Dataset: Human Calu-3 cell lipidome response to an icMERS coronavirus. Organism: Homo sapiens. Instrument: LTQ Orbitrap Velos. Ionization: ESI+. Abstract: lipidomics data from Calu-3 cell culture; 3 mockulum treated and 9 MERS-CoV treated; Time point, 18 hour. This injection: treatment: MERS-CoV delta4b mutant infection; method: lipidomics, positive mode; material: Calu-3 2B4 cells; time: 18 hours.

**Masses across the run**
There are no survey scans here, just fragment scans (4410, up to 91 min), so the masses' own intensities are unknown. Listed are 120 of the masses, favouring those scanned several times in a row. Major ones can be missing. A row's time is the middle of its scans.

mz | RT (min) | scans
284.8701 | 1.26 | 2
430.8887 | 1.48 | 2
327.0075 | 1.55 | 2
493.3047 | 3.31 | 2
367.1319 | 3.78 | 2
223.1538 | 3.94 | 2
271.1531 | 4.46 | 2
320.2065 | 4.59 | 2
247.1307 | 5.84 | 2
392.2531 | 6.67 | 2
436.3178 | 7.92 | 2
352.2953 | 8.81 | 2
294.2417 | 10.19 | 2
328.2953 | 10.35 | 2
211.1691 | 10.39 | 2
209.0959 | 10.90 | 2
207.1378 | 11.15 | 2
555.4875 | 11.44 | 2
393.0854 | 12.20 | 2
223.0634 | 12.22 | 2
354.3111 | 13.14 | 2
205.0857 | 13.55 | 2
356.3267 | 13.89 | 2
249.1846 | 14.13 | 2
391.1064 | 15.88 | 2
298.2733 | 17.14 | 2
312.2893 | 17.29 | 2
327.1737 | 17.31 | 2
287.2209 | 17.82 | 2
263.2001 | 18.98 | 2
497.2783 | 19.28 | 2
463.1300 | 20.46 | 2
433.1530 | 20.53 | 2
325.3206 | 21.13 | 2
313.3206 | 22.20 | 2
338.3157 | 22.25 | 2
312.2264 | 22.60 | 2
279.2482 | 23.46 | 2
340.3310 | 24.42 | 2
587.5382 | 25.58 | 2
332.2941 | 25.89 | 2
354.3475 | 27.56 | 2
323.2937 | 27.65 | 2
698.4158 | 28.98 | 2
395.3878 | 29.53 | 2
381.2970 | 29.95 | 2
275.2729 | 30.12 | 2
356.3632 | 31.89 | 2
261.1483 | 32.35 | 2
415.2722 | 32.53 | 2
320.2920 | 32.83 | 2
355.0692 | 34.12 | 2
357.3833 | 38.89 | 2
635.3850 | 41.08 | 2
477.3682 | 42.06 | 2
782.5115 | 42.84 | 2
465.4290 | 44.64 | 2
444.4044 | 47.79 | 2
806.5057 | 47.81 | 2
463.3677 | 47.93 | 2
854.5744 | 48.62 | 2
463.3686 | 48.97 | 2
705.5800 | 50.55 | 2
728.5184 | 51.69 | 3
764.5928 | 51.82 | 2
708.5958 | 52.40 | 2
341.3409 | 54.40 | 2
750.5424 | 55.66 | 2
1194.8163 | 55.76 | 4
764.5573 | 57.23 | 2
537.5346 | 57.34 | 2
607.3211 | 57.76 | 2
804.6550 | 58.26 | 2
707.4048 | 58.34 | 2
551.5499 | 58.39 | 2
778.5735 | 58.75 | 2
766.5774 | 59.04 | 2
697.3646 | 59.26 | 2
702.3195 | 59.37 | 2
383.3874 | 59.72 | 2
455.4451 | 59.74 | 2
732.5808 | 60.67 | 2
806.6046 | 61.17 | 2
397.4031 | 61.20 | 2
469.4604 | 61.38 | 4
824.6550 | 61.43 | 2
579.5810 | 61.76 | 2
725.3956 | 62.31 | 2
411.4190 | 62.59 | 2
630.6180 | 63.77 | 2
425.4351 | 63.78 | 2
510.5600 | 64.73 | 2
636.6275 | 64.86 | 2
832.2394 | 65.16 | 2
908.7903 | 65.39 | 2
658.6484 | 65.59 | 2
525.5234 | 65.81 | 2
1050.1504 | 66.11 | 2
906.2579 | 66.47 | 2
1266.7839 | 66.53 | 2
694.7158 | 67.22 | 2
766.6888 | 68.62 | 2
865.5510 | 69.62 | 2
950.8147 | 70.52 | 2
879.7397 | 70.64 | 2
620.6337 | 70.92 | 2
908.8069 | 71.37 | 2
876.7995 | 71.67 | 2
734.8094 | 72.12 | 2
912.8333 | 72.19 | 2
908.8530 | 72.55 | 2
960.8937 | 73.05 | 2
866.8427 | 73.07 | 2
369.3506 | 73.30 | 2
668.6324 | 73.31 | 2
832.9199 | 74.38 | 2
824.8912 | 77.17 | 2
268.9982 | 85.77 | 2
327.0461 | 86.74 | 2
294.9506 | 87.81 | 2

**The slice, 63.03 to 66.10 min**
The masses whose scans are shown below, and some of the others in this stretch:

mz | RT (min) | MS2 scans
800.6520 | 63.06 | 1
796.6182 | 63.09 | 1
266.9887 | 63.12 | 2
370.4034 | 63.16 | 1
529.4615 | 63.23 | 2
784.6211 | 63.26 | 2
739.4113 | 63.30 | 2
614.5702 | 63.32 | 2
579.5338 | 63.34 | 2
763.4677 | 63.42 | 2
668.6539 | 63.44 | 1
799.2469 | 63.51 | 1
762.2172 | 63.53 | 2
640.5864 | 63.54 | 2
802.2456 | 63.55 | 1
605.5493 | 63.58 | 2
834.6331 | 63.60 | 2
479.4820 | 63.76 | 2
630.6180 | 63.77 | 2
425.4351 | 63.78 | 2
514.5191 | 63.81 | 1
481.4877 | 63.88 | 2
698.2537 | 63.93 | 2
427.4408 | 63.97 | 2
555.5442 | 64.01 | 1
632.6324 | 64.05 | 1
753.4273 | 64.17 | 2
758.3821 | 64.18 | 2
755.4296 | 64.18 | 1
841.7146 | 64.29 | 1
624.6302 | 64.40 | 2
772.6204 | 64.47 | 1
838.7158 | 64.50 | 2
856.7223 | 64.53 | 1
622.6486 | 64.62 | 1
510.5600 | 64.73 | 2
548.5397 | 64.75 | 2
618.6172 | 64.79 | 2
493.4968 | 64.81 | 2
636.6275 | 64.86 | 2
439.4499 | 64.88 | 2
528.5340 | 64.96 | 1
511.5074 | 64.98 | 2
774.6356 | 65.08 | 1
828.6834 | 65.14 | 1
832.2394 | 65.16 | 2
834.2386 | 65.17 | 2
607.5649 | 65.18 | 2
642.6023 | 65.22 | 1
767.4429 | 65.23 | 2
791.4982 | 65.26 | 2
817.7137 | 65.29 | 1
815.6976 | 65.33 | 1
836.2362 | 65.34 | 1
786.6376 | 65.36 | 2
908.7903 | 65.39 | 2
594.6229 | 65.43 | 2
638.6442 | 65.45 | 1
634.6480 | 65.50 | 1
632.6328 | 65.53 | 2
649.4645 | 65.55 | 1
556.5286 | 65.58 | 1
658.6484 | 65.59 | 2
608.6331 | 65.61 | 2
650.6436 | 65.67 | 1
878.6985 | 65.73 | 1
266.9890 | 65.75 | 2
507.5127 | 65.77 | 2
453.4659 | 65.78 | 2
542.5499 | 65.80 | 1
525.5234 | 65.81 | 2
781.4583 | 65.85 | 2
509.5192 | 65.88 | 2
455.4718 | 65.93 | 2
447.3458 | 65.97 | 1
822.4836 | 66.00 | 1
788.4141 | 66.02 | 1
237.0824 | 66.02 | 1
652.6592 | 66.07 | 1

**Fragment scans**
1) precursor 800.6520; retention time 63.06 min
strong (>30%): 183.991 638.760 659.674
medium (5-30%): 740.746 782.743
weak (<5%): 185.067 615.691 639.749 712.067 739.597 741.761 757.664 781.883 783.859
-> Ion formula probably C46H91NO7P+. This scan alone may not settle the call.
Assigned peaks:
  m/z 183.991 C7H5O4P+•

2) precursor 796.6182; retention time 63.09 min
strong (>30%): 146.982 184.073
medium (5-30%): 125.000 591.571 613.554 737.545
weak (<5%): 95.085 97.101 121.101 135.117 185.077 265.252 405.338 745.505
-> Ion formula probably C44H88NNaO7P+. Class: Glycerophospholipids.
Assigned peaks:
  m/z 146.982 C2H5NaO4P+
  m/z 737.545 C41H79NaO7P+

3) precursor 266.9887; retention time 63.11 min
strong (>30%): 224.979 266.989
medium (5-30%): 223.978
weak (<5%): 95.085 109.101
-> Reads as inorganic or metal-containing ion.

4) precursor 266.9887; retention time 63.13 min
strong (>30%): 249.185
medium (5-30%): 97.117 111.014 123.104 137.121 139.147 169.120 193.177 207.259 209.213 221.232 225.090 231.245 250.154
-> Reads as inorganic or metal-containing ion. This scan alone may not settle the call.

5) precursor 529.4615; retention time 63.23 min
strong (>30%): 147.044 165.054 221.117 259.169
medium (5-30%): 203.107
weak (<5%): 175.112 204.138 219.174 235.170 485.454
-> [M+H]+ of C35H60O3; a weak lead is CCCCCCCCCCCCCCCCCCOC(=O)C=Cc1cc(C(C)(C)C)c(O)c(C(C)(C)C)c1 or something close to it. Class: Fatty Acyls.
Assigned peaks:
  m/z 147.044 C9H7O2+
  m/z 165.054 C9H9O3+
  m/z 203.107 C13H15O2+
  m/z 221.117 C13H17O3+
  m/z 259.169 C17H23O2+

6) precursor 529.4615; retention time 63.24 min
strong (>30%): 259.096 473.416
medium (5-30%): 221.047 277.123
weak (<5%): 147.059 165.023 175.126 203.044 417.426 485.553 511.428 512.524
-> Ion formula C35H61O3+; adduct and structure open. This scan alone may not settle the call. Much of the strong signal is not assigned to this ion.

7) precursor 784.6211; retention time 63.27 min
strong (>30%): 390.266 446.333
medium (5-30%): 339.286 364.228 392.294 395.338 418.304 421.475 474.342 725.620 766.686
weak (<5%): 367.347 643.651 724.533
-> Ion formula C45H87NO7P+; adduct and structure open. This scan alone may not settle the call.

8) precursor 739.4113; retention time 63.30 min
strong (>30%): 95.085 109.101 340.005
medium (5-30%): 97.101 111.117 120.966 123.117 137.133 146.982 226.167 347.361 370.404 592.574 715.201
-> Low-mass fragments fit 137.133 C10H17+, 123.117 C9H15+, 111.117 C8H15+, 109.101 C8H13+, 97.101 C7H13+, 95.085 C7H11+.

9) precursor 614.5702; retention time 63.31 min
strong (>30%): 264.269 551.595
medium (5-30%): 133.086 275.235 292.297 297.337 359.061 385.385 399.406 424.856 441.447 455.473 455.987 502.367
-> Ion formula C37H76NO5+; adduct and structure open. Class: Glycerolipids. This scan alone may not settle the call.
Assigned peaks:
  m/z 264.269 C18H34N+

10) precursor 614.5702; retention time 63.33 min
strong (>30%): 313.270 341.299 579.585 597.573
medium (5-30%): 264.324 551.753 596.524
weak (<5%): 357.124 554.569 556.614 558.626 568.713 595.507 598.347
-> Ion formula probably C37H76NO5+. Much of the strong signal is not assigned to this ion.

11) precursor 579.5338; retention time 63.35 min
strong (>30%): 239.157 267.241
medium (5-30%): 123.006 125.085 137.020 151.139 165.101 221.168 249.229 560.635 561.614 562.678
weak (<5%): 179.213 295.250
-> Ion formula probably C37H71O4+. This scan alone may not settle the call.

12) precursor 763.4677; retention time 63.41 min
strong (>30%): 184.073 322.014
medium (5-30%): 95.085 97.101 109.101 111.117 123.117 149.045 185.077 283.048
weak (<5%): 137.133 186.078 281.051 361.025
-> Low-mass fragments fit 123.117 C9H15+, 111.117 C8H15+, 109.101 C8H13+, 97.101 C7H13+, 95.085 C7H11+.

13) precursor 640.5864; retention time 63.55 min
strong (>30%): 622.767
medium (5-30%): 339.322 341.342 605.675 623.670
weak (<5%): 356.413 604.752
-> Ion formula probably C39H78NO5+. Much of the strong signal is not assigned to this ion.

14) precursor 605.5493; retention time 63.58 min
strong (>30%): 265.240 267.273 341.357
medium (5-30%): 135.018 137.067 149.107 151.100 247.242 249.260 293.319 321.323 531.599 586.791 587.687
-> Ion formula probably C39H73O4+.

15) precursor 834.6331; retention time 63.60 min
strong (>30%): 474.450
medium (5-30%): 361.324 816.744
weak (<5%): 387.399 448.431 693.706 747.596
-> Ion formula C49H89NO7P+; adduct and structure open. This scan alone may not settle the call.
Assigned peaks:
  m/z 474.450 C28H60NO4+

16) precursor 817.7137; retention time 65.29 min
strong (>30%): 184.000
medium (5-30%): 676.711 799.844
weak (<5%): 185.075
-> Probably PE-Cer 45:0;O2, C47H97N2O6P, as [M+H]+. This scan alone may not settle the call.
Assigned peaks:
  m/z 184.000 C3H7NO6P+

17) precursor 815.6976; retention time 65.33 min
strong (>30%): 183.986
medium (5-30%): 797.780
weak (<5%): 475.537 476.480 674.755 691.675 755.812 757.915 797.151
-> Ion formula probably C47H96N2O6P+.

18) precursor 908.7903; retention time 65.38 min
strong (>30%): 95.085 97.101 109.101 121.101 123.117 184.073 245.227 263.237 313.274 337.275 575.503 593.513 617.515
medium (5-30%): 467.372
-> Low-mass fragments fit 123.117 C9H15+, 121.101 C9H13+, 109.101 C8H13+, 97.101 C7H13+, 95.085 C7H11+.

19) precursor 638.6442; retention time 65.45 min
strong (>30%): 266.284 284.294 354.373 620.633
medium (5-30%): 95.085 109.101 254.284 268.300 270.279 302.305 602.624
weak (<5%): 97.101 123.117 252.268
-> Probably Cer 41:0;O2, C41H83NO3, as [M+H]+.
Assigned peaks:
  m/z 95.085 C7H11+
  m/z 97.101 C7H13+
  m/z 109.101 C8H13+
  m/z 123.117 C9H15+
  m/z 254.284 C17H36N+
  m/z 266.284 C18H36N+
  m/z 268.300 C18H38N+
  m/z 270.279 C17H36NO+
  m/z 284.294 C18H38NO+
  m/z 302.305 C18H40NO2+
  m/z 354.373 C23H48NO+
  m/z 602.624 C41H80NO+
  m/z 620.633 C41H82NO2+

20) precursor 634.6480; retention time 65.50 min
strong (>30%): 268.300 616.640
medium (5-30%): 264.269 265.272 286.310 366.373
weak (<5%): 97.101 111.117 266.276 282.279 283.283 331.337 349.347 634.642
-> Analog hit: Cer 42:2;O2 | [M+H-H2O]+ | delta +4.0313 | +H4. That gives C42H84NO2+. Reads as four more hydrogens. The scaffold is a hypothesis.
Assigned peaks:
  m/z 264.269 C18H34N+
  m/z 268.300 C18H38N+
  m/z 282.279 C18H36NO+
  m/z 286.310 C18H40NO+
  m/z 616.640 C42H82NO+

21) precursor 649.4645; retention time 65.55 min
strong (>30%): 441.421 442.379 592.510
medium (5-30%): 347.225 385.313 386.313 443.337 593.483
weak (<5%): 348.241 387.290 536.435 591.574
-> Ion formula probably C42H64O3P+. The selected precursor is its M+2 isotope peak.

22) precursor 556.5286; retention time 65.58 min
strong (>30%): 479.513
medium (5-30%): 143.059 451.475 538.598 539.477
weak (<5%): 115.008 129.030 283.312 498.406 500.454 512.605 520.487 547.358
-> Ion formula probably C34H70NO4+. This scan alone may not settle the call. Much of the strong signal is not assigned to this ion.

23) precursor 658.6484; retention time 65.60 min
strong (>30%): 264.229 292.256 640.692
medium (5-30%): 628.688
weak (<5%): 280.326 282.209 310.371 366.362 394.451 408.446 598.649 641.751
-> Ion formula C44H84NO2+; adduct and structure open. This scan alone may not settle the call. Much of the strong signal is not assigned to this ion.

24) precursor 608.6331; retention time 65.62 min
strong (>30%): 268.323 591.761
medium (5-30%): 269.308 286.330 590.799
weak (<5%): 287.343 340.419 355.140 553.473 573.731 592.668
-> Ion formula C40H82NO2+; adduct and structure open. This scan alone may not settle the call. Much of the strong signal is not assigned to this ion.

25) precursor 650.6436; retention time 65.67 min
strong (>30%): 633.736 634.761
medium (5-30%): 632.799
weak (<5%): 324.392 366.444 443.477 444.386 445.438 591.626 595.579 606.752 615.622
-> Reads as inorganic or metal-containing ion.

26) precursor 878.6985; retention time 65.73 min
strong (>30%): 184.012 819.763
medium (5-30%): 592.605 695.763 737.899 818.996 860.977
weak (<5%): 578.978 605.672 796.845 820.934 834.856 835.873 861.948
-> A weak lead: PC 44:3, C52H98NO8P, [M+H-H2O]+.

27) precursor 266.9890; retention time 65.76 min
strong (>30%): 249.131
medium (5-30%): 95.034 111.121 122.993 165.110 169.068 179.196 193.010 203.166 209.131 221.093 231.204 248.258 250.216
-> Reads as inorganic or metal-containing ion. This scan alone may not settle the call.

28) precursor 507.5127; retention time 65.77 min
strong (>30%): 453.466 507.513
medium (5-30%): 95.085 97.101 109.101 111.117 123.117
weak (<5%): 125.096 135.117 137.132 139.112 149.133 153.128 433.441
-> Ion formula probably C34H67O2+.
Assigned peaks:
  m/z 95.085 C7H11+
  m/z 97.101 C7H13+
  m/z 109.101 C8H13+
  m/z 111.117 C8H15+
  m/z 123.117 C9H15+
  m/z 125.096 C8H13O+
  m/z 135.117 C10H15+
  m/z 137.132 C10H17+
  m/z 139.112 C9H15O+
  m/z 149.133 C11H17+
  m/z 153.128 C10H17O+
  m/z 433.441 C30H57O+
  m/z 453.466 C30H61O2+
  m/z 507.513 C34H67O2+ precursor

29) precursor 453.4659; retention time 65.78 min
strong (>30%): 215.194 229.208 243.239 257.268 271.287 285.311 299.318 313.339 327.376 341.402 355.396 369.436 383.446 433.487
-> Ion formula probably C30H61O2+. Much of the strong signal is not assigned to this ion.

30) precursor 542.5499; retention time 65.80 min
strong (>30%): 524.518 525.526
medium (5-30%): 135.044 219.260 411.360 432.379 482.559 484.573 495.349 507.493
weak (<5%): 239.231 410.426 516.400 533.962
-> Ion formula probably C34H72NO3+.

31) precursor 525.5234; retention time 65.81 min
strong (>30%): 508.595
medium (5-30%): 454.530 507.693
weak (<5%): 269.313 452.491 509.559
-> Reads as inorganic or metal-containing ion.

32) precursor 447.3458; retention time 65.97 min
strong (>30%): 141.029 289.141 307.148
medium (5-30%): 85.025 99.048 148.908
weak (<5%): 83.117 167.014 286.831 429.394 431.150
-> Ion formula probably C28H47O4+. Much of the strong signal is not assigned to this ion.

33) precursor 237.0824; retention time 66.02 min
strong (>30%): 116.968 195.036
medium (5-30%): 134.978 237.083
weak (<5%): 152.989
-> Reads as inorganic or metal-containing ion.

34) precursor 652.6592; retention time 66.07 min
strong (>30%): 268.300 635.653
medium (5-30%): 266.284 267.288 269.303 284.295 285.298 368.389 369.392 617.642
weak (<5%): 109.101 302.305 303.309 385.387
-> Ion formula C42H86NO3+; adduct and structure open.

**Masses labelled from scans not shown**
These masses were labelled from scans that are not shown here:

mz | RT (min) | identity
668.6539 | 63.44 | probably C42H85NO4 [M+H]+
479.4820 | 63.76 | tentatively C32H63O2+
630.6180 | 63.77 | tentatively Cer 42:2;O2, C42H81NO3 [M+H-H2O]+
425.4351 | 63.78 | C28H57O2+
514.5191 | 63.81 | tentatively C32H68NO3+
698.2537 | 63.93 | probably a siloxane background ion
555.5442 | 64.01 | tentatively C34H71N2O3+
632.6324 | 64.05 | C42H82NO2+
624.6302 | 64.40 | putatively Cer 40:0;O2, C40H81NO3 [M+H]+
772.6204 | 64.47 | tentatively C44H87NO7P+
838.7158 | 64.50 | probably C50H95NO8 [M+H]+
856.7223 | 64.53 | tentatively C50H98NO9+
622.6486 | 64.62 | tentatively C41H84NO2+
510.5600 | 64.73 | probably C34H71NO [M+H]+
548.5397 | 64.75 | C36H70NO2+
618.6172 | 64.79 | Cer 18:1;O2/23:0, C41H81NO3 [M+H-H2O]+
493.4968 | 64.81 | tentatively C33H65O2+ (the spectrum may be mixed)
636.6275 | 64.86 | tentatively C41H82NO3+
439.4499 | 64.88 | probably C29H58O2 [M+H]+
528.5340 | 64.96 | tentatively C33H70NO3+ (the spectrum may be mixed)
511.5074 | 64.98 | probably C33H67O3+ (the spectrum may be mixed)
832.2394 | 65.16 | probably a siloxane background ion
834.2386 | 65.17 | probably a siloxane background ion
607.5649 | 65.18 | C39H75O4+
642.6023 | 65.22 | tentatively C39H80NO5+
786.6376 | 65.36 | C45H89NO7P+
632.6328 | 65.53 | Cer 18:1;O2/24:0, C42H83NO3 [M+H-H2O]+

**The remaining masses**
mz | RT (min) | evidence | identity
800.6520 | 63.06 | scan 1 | tentatively C46H91NO7P+
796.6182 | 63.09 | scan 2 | tentatively C44H88NNaO7P+
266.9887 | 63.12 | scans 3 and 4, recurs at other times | probably an inorganic or metal-containing ion (perhaps background, or a peak's tail)
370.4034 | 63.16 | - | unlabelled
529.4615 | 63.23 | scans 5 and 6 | tentatively CCCCCCCCCCCCCCCCCCOC(=O)C=Cc1cc(C(C)(C)C)c(O)c(C(C)(C)C)c1 or an isomer, C35H60O3 [M+H]+, usually a lab contaminant
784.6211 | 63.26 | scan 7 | probably C45H87NO7P+
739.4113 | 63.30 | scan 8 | unlabelled
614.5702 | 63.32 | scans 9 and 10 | probably C37H76NO5+
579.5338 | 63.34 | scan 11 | tentatively C37H71O4+
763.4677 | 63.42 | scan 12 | unlabelled
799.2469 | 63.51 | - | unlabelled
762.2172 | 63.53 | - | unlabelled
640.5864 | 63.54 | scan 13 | tentatively C39H78NO5+ (the spectrum may be mixed)
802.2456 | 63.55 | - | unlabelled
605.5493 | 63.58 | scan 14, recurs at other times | tentatively C39H73O4+ (perhaps background, or a peak's tail)
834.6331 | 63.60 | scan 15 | probably C49H89NO7P+
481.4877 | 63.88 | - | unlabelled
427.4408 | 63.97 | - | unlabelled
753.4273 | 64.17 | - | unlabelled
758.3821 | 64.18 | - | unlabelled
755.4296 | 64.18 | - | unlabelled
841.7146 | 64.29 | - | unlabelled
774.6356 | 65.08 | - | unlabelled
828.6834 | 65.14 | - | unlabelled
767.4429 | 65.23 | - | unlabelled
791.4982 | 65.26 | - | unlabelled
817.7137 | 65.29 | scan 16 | likely PE-Cer 45:0;O2, C47H97N2O6P [M+H]+
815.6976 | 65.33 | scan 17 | tentatively C47H96N2O6P+
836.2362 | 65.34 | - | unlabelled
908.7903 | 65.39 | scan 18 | unlabelled
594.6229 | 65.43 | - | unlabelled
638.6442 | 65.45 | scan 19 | likely Cer 41:0;O2, C41H83NO3 [M+H]+
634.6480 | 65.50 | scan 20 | C42H84NO2+
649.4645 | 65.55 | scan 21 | perhaps an isotope peak of C42H64O3P+
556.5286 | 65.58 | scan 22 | tentatively C34H70NO4+ (the spectrum may be mixed)
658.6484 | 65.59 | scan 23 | probably C44H84NO2+ (the spectrum may be mixed)
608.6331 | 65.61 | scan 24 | probably C40H82NO2+ (the spectrum may be mixed)
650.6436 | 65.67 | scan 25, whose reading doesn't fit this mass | unlabelled
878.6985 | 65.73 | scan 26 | tentatively PC 44:3, C52H98NO8P [M+H-H2O]+
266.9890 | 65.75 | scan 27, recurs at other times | probably an inorganic or metal-containing ion (perhaps background, or a peak's tail)
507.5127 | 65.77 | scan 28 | tentatively C34H67O2+
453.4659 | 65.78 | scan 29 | tentatively C30H61O2+ (the spectrum may be mixed)
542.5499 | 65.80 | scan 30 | tentatively C34H72NO3+
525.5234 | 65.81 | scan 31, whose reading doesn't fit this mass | unlabelled
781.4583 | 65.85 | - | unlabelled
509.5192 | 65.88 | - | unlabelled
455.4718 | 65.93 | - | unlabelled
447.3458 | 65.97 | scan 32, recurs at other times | tentatively C28H47O4+ (the spectrum may be mixed) (perhaps background, or a peak's tail)
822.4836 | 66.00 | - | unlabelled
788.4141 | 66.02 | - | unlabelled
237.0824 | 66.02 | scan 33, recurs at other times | probably an inorganic or metal-containing ion (perhaps background, or a peak's tail)
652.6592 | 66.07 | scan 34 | probably C42H86NO3+